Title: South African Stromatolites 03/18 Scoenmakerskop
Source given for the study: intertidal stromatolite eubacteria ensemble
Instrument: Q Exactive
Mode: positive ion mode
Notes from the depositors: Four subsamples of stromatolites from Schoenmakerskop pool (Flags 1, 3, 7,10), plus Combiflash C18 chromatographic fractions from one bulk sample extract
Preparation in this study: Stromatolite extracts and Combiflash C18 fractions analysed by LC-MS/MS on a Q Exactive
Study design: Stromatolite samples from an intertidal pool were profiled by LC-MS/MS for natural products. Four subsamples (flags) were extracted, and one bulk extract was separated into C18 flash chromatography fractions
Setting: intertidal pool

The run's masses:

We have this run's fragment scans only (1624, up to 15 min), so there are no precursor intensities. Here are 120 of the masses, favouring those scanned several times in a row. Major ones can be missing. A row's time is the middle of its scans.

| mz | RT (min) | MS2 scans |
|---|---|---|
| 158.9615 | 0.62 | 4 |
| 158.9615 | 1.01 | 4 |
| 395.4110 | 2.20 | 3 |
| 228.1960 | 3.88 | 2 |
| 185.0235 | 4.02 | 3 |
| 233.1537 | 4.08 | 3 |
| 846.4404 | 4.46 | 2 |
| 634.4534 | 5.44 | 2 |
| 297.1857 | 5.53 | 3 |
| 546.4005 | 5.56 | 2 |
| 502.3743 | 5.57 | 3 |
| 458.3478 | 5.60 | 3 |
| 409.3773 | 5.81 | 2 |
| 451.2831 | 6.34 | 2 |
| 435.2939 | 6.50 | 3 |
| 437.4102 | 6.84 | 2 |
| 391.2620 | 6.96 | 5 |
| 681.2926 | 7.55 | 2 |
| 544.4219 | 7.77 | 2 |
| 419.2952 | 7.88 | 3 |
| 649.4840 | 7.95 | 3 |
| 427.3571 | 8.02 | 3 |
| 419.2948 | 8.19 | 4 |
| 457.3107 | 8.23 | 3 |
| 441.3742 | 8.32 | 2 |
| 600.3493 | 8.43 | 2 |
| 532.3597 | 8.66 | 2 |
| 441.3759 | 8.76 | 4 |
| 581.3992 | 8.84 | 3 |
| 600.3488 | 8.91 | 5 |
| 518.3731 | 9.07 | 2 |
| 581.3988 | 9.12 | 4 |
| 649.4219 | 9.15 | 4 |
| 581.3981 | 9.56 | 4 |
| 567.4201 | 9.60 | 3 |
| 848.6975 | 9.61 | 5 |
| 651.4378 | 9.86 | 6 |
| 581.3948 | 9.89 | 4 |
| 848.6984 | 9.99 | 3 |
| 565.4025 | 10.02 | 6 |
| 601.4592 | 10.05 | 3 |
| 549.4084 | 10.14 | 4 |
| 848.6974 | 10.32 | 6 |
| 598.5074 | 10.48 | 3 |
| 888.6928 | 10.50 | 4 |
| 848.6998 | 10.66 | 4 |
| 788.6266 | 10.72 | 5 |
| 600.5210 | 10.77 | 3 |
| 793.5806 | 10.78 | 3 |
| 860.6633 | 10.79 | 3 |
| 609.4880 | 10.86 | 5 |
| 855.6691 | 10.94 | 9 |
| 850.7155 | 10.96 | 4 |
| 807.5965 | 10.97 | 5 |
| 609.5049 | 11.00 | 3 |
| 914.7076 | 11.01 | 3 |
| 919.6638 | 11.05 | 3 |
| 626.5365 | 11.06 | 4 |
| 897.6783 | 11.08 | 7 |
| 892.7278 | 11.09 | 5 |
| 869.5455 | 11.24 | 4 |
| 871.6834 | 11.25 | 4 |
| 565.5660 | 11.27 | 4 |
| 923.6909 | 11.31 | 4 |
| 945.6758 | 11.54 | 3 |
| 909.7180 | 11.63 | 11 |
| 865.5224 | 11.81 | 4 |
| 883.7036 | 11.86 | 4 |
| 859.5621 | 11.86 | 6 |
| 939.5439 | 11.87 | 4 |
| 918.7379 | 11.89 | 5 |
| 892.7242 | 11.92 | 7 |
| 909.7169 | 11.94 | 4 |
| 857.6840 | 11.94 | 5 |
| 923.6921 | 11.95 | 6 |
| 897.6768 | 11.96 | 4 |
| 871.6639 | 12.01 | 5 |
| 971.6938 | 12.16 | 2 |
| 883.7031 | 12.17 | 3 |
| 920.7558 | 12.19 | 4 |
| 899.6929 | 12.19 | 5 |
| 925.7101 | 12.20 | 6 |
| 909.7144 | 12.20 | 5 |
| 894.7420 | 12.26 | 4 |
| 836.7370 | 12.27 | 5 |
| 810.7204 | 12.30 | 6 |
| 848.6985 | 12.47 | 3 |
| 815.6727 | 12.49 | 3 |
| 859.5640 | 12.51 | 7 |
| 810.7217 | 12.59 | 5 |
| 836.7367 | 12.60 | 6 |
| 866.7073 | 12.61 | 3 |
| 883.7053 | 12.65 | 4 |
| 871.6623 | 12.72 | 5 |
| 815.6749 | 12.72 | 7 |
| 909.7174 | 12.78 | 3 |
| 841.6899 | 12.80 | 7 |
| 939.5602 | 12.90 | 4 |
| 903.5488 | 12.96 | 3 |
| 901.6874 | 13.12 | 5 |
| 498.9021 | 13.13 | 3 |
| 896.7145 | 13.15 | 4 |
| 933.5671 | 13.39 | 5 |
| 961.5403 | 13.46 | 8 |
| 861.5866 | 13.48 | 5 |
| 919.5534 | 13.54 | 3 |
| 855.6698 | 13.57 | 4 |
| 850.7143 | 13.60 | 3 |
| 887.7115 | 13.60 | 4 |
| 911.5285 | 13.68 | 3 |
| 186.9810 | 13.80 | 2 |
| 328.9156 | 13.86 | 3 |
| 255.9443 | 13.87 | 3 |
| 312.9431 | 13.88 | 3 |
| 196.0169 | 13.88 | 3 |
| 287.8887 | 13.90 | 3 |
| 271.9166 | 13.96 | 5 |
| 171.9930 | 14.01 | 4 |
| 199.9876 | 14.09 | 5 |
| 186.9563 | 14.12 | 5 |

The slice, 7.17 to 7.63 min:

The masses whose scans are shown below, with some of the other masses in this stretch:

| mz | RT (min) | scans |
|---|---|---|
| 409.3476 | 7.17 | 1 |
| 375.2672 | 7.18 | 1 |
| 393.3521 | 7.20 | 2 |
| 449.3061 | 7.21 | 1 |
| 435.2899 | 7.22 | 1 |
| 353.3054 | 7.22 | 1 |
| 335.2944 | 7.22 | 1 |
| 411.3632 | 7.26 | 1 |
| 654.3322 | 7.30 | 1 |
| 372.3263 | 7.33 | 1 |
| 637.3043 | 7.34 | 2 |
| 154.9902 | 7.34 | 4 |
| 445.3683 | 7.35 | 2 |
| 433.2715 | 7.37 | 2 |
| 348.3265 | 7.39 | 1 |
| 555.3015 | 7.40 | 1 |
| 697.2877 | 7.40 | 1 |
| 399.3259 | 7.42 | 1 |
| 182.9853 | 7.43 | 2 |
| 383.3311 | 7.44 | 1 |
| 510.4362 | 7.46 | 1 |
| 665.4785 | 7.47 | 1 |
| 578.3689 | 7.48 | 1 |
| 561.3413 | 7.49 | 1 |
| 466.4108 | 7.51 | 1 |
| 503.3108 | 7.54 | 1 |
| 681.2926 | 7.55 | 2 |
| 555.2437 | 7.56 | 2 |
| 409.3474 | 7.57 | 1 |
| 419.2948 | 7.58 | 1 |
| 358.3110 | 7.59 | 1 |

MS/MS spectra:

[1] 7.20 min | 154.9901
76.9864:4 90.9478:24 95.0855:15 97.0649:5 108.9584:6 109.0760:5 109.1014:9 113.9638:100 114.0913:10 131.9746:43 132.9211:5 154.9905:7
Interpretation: Reads as iron adduct ion (FeC4H7N2O+).

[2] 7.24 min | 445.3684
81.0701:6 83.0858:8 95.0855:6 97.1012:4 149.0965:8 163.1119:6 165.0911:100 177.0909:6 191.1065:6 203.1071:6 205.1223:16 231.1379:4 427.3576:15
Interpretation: Composition C29H49O3+; not identified further. Class: Prenol lipids.
Peak assignments:
  m/z 81.0701 C6H9+
  m/z 83.0858 C6H11+
  m/z 95.0855 C7H11+
  m/z 97.1012 C7H13+
  m/z 149.0965 C10H13O+
  m/z 163.1119 C11H15O+
  m/z 165.0911 C10H13O2+
  m/z 177.0909 C11H13O2+
  m/z 191.1065 C12H15O2+
  m/z 203.1071 C13H15O2+
  m/z 205.1223 C13H17O2+
  m/z 231.1379 C15H19O2+
  m/z 427.3576 C29H47O2+

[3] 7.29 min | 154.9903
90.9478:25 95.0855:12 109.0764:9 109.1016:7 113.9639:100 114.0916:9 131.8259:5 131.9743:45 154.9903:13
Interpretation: Reads as iron adduct ion (FeC4H7N2O+).

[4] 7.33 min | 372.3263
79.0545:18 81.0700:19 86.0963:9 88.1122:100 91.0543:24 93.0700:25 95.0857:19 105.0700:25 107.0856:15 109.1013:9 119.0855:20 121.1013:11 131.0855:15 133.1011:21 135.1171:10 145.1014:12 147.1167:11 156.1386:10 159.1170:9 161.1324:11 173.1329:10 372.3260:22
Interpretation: Composition C25H42NO+; not identified further. Class: Fatty Acyls.
Candidates, with the chance of each:
  amylamine-C20:5, CCC=CCC=CCC=CCC=CCC=CCCCC(=O)NCCCCC as [M+H]+, p=0.07
  CCCCCNC(=O)CCCC=CCC=CCC=CC=CC(O)CCCCC as [M+H-H2O]+ (in silico), p=0.06
  not listed, p=0.87
Peak assignments:
  m/z 79.0545 C6H7+
  m/z 81.0700 C6H9+
  m/z 86.0963 C5H12N+
  m/z 88.1122 C5H14N+
  m/z 91.0543 C7H7+
  m/z 93.0700 C7H9+
  m/z 95.0857 C7H11+
  m/z 105.0700 C8H9+
  m/z 107.0856 C8H11+
  m/z 109.1013 C8H13+
  m/z 119.0855 C9H11+
  m/z 121.1013 C9H13+
  m/z 131.0855 C10H11+
  m/z 133.1011 C10H13+
  m/z 135.1171 C10H15+
  m/z 145.1014 C11H13+
  m/z 147.1167 C11H15+
  m/z 156.1386 C9H18NO+
  m/z 159.1170 C12H15+
  m/z 161.1324 C12H17+
  m/z 173.1329 C13H17+
  m/z 372.3260 C25H42NO+ (precursor)

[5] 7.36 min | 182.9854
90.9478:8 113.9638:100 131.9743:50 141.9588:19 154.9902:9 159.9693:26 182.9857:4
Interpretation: Likely inorganic or metal-containing ion.

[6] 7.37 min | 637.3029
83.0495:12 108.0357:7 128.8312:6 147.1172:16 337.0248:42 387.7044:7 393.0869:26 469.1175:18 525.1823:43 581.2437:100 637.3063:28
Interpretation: Tentatively CC(C)(C)c1ccc(OP2(=O)OCC3(CO2)COP(=O)(Oc2ccc(C(C)(C)C)cc2C(C)(C)C)OC3)c(C(C)(C)C)c1 (C33H50O8P2, [M+H]+). Class: Organic phosphoric acids and derivatives.
Candidates for C33H50O8P2 [M+H]+, with the chance of each:
  CC(C)(C)c1ccc(OP2(=O)OCC3(CO2)COP(=O)(Oc2ccc(C(C)(C)C)cc2C(C)(C)C)OC3)c(C(C)(C)C)c1, p=0.65
  not listed, p=0.35
Peak assignments:
  m/z 83.0495 C5H7O+
  m/z 147.1172 C11H15+
  m/z 337.0248 C11H15O8P2+
  m/z 393.0869 C15H23O8P2+
  m/z 469.1175 C21H27O8P2+
  m/z 525.1823 C25H35O8P2+
  m/z 581.2437 C29H43O8P2+
  m/z 637.3063 C33H51O8P2+ (precursor)

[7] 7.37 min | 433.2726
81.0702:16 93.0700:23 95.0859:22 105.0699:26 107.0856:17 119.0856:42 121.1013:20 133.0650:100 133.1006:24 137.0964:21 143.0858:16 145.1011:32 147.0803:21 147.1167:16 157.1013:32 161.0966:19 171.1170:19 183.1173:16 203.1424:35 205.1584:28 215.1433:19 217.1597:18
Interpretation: Ion C29H37O3+, likely [M+H]+ of C29H36O3; structure open.
Peak assignments:
  m/z 81.0702 C6H9+
  m/z 93.0700 C7H9+
  m/z 95.0859 C7H11+
  m/z 105.0699 C8H9+
  m/z 107.0856 C8H11+
  m/z 119.0856 C9H11+
  m/z 121.1013 C9H13+
  m/z 133.0650 C9H9O+
  m/z 133.1006 C10H13+
  m/z 137.0964 C9H13O+
  m/z 143.0858 C11H11+
  m/z 145.1011 C11H13+
  m/z 147.0803 C10H11O+
  m/z 147.1167 C11H15+
  m/z 157.1013 C12H13+
  m/z 161.0966 C11H13O+
  m/z 171.1170 C13H15+
  m/z 183.1173 C14H15+
  m/z 203.1424 C14H19O+
  m/z 205.1584 C14H21O+
  m/z 215.1433 C15H19O+
  m/z 217.1597 C15H21O+

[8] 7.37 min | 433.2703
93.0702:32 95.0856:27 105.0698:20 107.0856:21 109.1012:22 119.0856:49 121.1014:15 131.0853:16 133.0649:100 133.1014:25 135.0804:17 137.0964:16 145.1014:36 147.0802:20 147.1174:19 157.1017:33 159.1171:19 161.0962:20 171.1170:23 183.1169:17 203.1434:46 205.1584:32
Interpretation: Level 4: C24H36N2O5 | [M+H]+.
Peak assignments:
  m/z 93.0702 C7H9+
  m/z 95.0856 C7H11+
  m/z 105.0698 C8H9+
  m/z 107.0856 C8H11+
  m/z 109.1012 C8H13+
  m/z 119.0856 C9H11+
  m/z 121.1014 C9H13+
  m/z 131.0853 C10H11+
  m/z 133.0649 C9H9O+
  m/z 133.1014 C10H13+
  m/z 135.0804 C9H11O+
  m/z 137.0964 C9H13O+
  m/z 145.1014 C11H13+
  m/z 147.0802 C10H11O+
  m/z 147.1174 C11H15+
  m/z 157.1017 C12H13+
  m/z 159.1171 C12H15+
  m/z 161.0962 C11H13O+
  m/z 171.1170 C13H15+
  m/z 183.1169 C14H15+
  m/z 203.1434 C14H19O+
  m/z 205.1584 C14H21O+

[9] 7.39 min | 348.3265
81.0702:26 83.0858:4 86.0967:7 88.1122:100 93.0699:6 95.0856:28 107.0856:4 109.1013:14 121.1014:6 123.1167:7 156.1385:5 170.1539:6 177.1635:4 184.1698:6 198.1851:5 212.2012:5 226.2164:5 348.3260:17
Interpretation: Composition C23H42NO+; not identified further. Class: Fatty Acyls.
Peak assignments:
  m/z 81.0702 C6H9+
  m/z 83.0858 C6H11+
  m/z 86.0967 C5H12N+
  m/z 88.1122 C5H14N+
  m/z 93.0699 C7H9+
  m/z 95.0856 C7H11+
  m/z 107.0856 C8H11+
  m/z 109.1013 C8H13+
  m/z 121.1014 C9H13+
  m/z 123.1167 C9H15+
  m/z 156.1385 C9H18NO+
  m/z 170.1539 C10H20NO+
  m/z 177.1635 C13H21+
  m/z 184.1698 C11H22NO+
  m/z 198.1851 C12H24NO+
  m/z 212.2012 C13H26NO+
  m/z 226.2164 C14H28NO+
  m/z 348.3260 C23H42NO+ (precursor)

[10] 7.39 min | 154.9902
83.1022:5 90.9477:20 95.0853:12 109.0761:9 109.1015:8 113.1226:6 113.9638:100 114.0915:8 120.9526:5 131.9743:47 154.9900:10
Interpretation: Reads as iron adduct ion (FeC4H7N2O+).

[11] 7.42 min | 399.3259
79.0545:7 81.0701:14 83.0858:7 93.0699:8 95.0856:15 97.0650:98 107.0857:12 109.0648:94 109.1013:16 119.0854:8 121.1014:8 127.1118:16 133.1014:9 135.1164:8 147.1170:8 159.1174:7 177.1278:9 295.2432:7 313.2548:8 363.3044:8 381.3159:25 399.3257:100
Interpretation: Ion C27H43O2+, likely [M+H]+ of C27H42O2; structure open. Class: Steroids and steroid derivatives.
Candidates for C27H42O2 [M+H]+, with the chance of each:
  3-oxocholest-4-en-26-al, CC(C=O)CCCC(C)C1CCC2C3CCC4=CC(=O)CCC4(C)C3CCC12C, p=0.13
  Cholest-4-ene-3,24-dione, CC(C)C(=O)CCC(C)C1CCC2C3CCC4=CC(=O)CCC4(C)C3CCC12C, p=0.07
  C=CC(C)(C)C(O)C(C)C1CCC2C3CCC4=CC(=O)CCC4(C)C3CCC12C, p=0.04
  C=CC(C)CC(O)C(C)C1CCC2C3CCC4=CC(=O)CCC4(C)C3CCC12C, p=0.04
  not listed, p=0.72
Peak assignments:
  m/z 79.0545 C6H7+
  m/z 81.0701 C6H9+
  m/z 83.0858 C6H11+
  m/z 93.0699 C7H9+
  m/z 95.0856 C7H11+
  m/z 97.0650 C6H9O+
  m/z 107.0857 C8H11+
  m/z 109.0648 C7H9O+
  m/z 109.1013 C8H13+
  m/z 119.0854 C9H11+
  m/z 121.1014 C9H13+
  m/z 127.1118 C8H15O+
  m/z 133.1014 C10H13+
  m/z 135.1164 C10H15+
  m/z 147.1170 C11H15+
  m/z 159.1174 C12H15+
  m/z 177.1278 C12H17O+
  m/z 295.2432 C22H31+
  m/z 363.3044 C27H39+
  m/z 381.3159 C27H41O+
  m/z 399.3257 C27H43O2+ (precursor)

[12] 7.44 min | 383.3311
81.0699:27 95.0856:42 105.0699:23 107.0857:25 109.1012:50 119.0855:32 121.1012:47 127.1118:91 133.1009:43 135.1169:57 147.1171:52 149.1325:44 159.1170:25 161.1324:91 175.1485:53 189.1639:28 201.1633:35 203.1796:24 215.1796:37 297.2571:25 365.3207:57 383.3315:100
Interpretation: Composition C27H43O+; not identified further. Class: Steroids and steroid derivatives.
Candidates for C27H44O2 [M+H-H2O]+, with the chance of each:
  24-oxocholesterol (LMST01010133), CC(C)C(=O)CCC(C)C1CCC2C3CC=C4CC(O)CCC4(C)C3CCC12C, p=0.13
  not listed, p=0.87
Peak assignments:
  m/z 81.0699 C6H9+
  m/z 95.0856 C7H11+
  m/z 105.0699 C8H9+
  m/z 107.0857 C8H11+
  m/z 109.1012 C8H13+
  m/z 119.0855 C9H11+
  m/z 121.1012 C9H13+
  m/z 127.1118 C8H15O+
  m/z 133.1009 C10H13+
  m/z 135.1169 C10H15+
  m/z 147.1171 C11H15+
  m/z 149.1325 C11H17+
  m/z 159.1170 C12H15+
  m/z 161.1324 C12H17+
  m/z 175.1485 C13H19+
  m/z 189.1639 C14H21+
  m/z 201.1633 C15H21+
  m/z 203.1796 C15H23+
  m/z 215.1796 C16H23+
  m/z 297.2571 C22H33+
  m/z 365.3207 C27H41+
  m/z 383.3315 C27H43O+ (precursor)

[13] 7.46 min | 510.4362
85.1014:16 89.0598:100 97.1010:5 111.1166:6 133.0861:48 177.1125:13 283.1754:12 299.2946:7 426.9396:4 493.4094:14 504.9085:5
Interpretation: Ion C27H60NO7+, likely [M+NH4]+ of C27H56O7; structure open. Class: Organooxygen compounds.
Candidates for C27H56O7 [M+NH4]+, with the chance of each:
  CCCCCCCCCCCCCCCOCCOCCOCCOCCOCCOCCO, p=0.50
  not listed, p=0.50
Peak assignments:
  m/z 85.1014 C6H13+
  m/z 97.1010 C7H13+
  m/z 111.1166 C8H15+
  m/z 283.1754 C12H27O7+
  m/z 493.4094 C27H57O7+

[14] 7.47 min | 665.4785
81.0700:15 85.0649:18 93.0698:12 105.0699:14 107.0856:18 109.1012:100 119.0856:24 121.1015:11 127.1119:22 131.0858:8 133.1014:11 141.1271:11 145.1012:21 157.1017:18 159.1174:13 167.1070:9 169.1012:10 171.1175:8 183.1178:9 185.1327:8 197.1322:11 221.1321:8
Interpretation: [M+H]+ of C42H64O6; a weak lead is CC(=O)OC1CC(C)(C)C(=CCC(C)CC=CC(C)C=CC=CC(C)C=CC=C(C)C(=O)CC23OC2(C)CC(O)CC3(C)C)C(C)(O)C1 or something close to it. Class: Prenol lipids.
Peak assignments:
  m/z 81.0700 C6H9+
  m/z 85.0649 C5H9O+
  m/z 93.0698 C7H9+
  m/z 105.0699 C8H9+
  m/z 107.0856 C8H11+
  m/z 109.1012 C8H13+
  m/z 119.0856 C9H11+
  m/z 121.1015 C9H13+
  m/z 127.1119 C8H15O+
  m/z 131.0858 C10H11+
  m/z 133.1014 C10H13+
  m/z 141.1271 C9H17O+
  m/z 145.1012 C11H13+
  m/z 157.1017 C12H13+
  m/z 159.1174 C12H15+
  m/z 167.1070 C10H15O2+
  m/z 169.1012 C13H13+
  m/z 171.1175 C13H15+
  m/z 183.1178 C14H15+
  m/z 185.1327 C14H17+
  m/z 197.1322 C15H17+
  m/z 221.1321 C17H17+

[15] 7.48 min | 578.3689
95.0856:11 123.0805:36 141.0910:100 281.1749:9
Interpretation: Best ion formula, uncertain: C32H52NO8+.
Peak assignments:
  m/z 95.0856 C7H11+
  m/z 123.0805 C8H11O+
  m/z 141.0910 C8H13O2+
  m/z 281.1749 C16H25O4+

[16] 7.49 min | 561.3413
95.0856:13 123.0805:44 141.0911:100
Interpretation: Low-mass fragments fit 141.0911 C8H13O2+, 123.0805 C8H11O+, 95.0856 C7H11+. Candidate ion formulas, none certain: C32H49O8+, score 0.19.

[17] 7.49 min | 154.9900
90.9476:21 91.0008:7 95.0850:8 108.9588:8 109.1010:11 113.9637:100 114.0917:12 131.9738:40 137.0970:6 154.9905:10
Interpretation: Reads as iron adduct ion (FeC4H7N2O+).

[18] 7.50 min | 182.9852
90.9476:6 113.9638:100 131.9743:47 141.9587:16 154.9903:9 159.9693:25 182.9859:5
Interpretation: Likely inorganic or metal-containing ion.

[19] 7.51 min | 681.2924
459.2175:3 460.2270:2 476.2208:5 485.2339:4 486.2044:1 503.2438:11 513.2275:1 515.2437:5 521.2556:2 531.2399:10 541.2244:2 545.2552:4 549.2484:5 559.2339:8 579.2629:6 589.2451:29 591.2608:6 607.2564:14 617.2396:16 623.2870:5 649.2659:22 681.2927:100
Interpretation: Ion C38H41N4O8+, likely [M+H]+ of C38H40N4O8; structure open. Class: Tetrapyrroles and derivatives.
Peak assignments:
  m/z 460.2270 C32H30NO2+
  m/z 541.2244 C33H33O7+
  m/z 589.2451 C35H33N4O5+
  m/z 591.2608 C35H35N4O5+
  m/z 607.2564 C35H35N4O6+
  m/z 617.2396 C36H33N4O6+
  m/z 623.2870 C36H39N4O6+
  m/z 649.2659 C37H37N4O7+
  m/z 681.2927 C38H41N4O8+ (precursor)

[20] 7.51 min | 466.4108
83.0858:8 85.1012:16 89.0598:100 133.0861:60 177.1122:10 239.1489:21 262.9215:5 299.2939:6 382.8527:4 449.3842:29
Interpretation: [M+NH4]+ of C25H52O6; a weak lead is CCCCCCCCCCCCCCCOCCOCCOCCOCCOCCO or something close to it. Class: Organooxygen compounds.
Peak assignments:
  m/z 83.0858 C6H11+
  m/z 85.1012 C6H13+
  m/z 239.1489 C10H23O6+
  m/z 449.3842 C25H53O6+

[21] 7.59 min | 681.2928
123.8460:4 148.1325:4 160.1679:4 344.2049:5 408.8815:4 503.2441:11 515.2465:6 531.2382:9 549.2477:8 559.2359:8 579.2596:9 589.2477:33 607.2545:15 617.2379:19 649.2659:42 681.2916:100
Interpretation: Ion C38H41N4O8+, likely [M+H]+ of C38H40N4O8; structure open. Class: Tetrapyrroles and derivatives.
Peak assignments:
  m/z 148.1325 C7H18NO2+
  m/z 344.2049 C15H28N4O5+•
  m/z 579.2596 C34H35N4O5+
  m/z 589.2477 C37H35NO6+•
  m/z 607.2545 C35H35N4O6+
  m/z 617.2379 C36H33N4O6+
  m/z 649.2659 C37H37N4O7+
  m/z 681.2916 C38H41N4O8+ (precursor)

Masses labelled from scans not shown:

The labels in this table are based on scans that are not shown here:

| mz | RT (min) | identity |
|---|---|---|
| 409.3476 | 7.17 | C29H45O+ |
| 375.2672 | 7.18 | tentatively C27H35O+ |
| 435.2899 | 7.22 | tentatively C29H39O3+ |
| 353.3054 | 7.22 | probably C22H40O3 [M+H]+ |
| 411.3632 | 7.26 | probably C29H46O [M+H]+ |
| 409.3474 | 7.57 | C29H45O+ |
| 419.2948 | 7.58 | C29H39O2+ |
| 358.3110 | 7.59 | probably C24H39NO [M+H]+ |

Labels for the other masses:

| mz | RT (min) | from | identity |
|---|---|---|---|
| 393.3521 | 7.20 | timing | probably [M+H-H2O]+ of the molecule that gives 411.3632 (C29H46O) |
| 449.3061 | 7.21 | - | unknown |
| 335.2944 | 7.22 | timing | probably [M+H-H2O]+ of the molecule that gives 353.3054 (C22H40O3) |
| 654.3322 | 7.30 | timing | probably [M+NH4]+ of the molecule that gives 637.3043 (C33H50O8P2), usually a lab contaminant |
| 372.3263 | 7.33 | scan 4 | C25H42NO+ |
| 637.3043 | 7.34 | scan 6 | tentatively CC(C)(C)c1ccc(OP2(=O)OCC3(CO2)COP(=O)(Oc2ccc(C(C)(C)C)cc2C(C)(C)C)OC3)c(C(C)(C)C)c1, C33H50O8P2 [M+H]+, usually a lab contaminant |
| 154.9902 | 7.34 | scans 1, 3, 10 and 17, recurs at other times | probably an iron adduct ion (perhaps background, or a peak's tail) |
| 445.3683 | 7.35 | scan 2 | C29H49O3+ |
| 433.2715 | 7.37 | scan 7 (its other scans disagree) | probably C29H36O3 [M+H]+ |
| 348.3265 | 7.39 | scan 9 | C23H42NO+ |
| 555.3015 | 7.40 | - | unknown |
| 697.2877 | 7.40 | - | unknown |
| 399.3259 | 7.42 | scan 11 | probably C27H42O2 [M+H]+ |
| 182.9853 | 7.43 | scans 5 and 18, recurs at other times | probably an inorganic or metal-containing ion (perhaps background, or a peak's tail) |
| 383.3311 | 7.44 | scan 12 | C27H43O+ |
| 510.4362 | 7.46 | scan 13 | probably C27H56O7 [M+NH4]+ |
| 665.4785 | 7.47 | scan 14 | tentatively CC(=O)OC1CC(C)(C)C(=CCC(C)CC=CC(C)C=CC=CC(C)C=CC=C(C)C(=O)CC23OC2(C)CC(O)CC3(C)C)C(C)(O)C1 or an isomer, C42H64O6 [M+H]+ |
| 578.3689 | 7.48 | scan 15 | tentatively C32H52NO8+ |
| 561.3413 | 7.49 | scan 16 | unknown |
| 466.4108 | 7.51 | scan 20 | tentatively CCCCCCCCCCCCCCCOCCOCCOCCOCCOCCO or an isomer, C25H52O6 [M+NH4]+, usually a lab contaminant |
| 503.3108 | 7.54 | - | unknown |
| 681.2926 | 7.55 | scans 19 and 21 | probably C38H40N4O8 [M+H]+ |
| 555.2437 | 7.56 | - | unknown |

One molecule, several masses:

- At 7.22 min, 2 masses probably come from one molecule, C22H40O3: 353.3054 [M+H]+ and 335.2944 [M+H-H2O]+.
- At 7.26 min, 2 masses probably come from one molecule, C29H46O: 411.3632 [M+H]+ and 393.3521 [M+H-H2O]+.
- At 7.34 min, 2 masses probably come from one molecule, tentatively CC(C)(C)c1ccc(OP2(=O)OCC3(CO2)COP(=O)(Oc2ccc(C(C)(C)C)cc2C(C)(C)C)OC3)c(C(C)(C)C)c1 (C33H50O8P2), usually a lab contaminant: 637.3043 [M+H]+ and 654.3322 [M+NH4]+.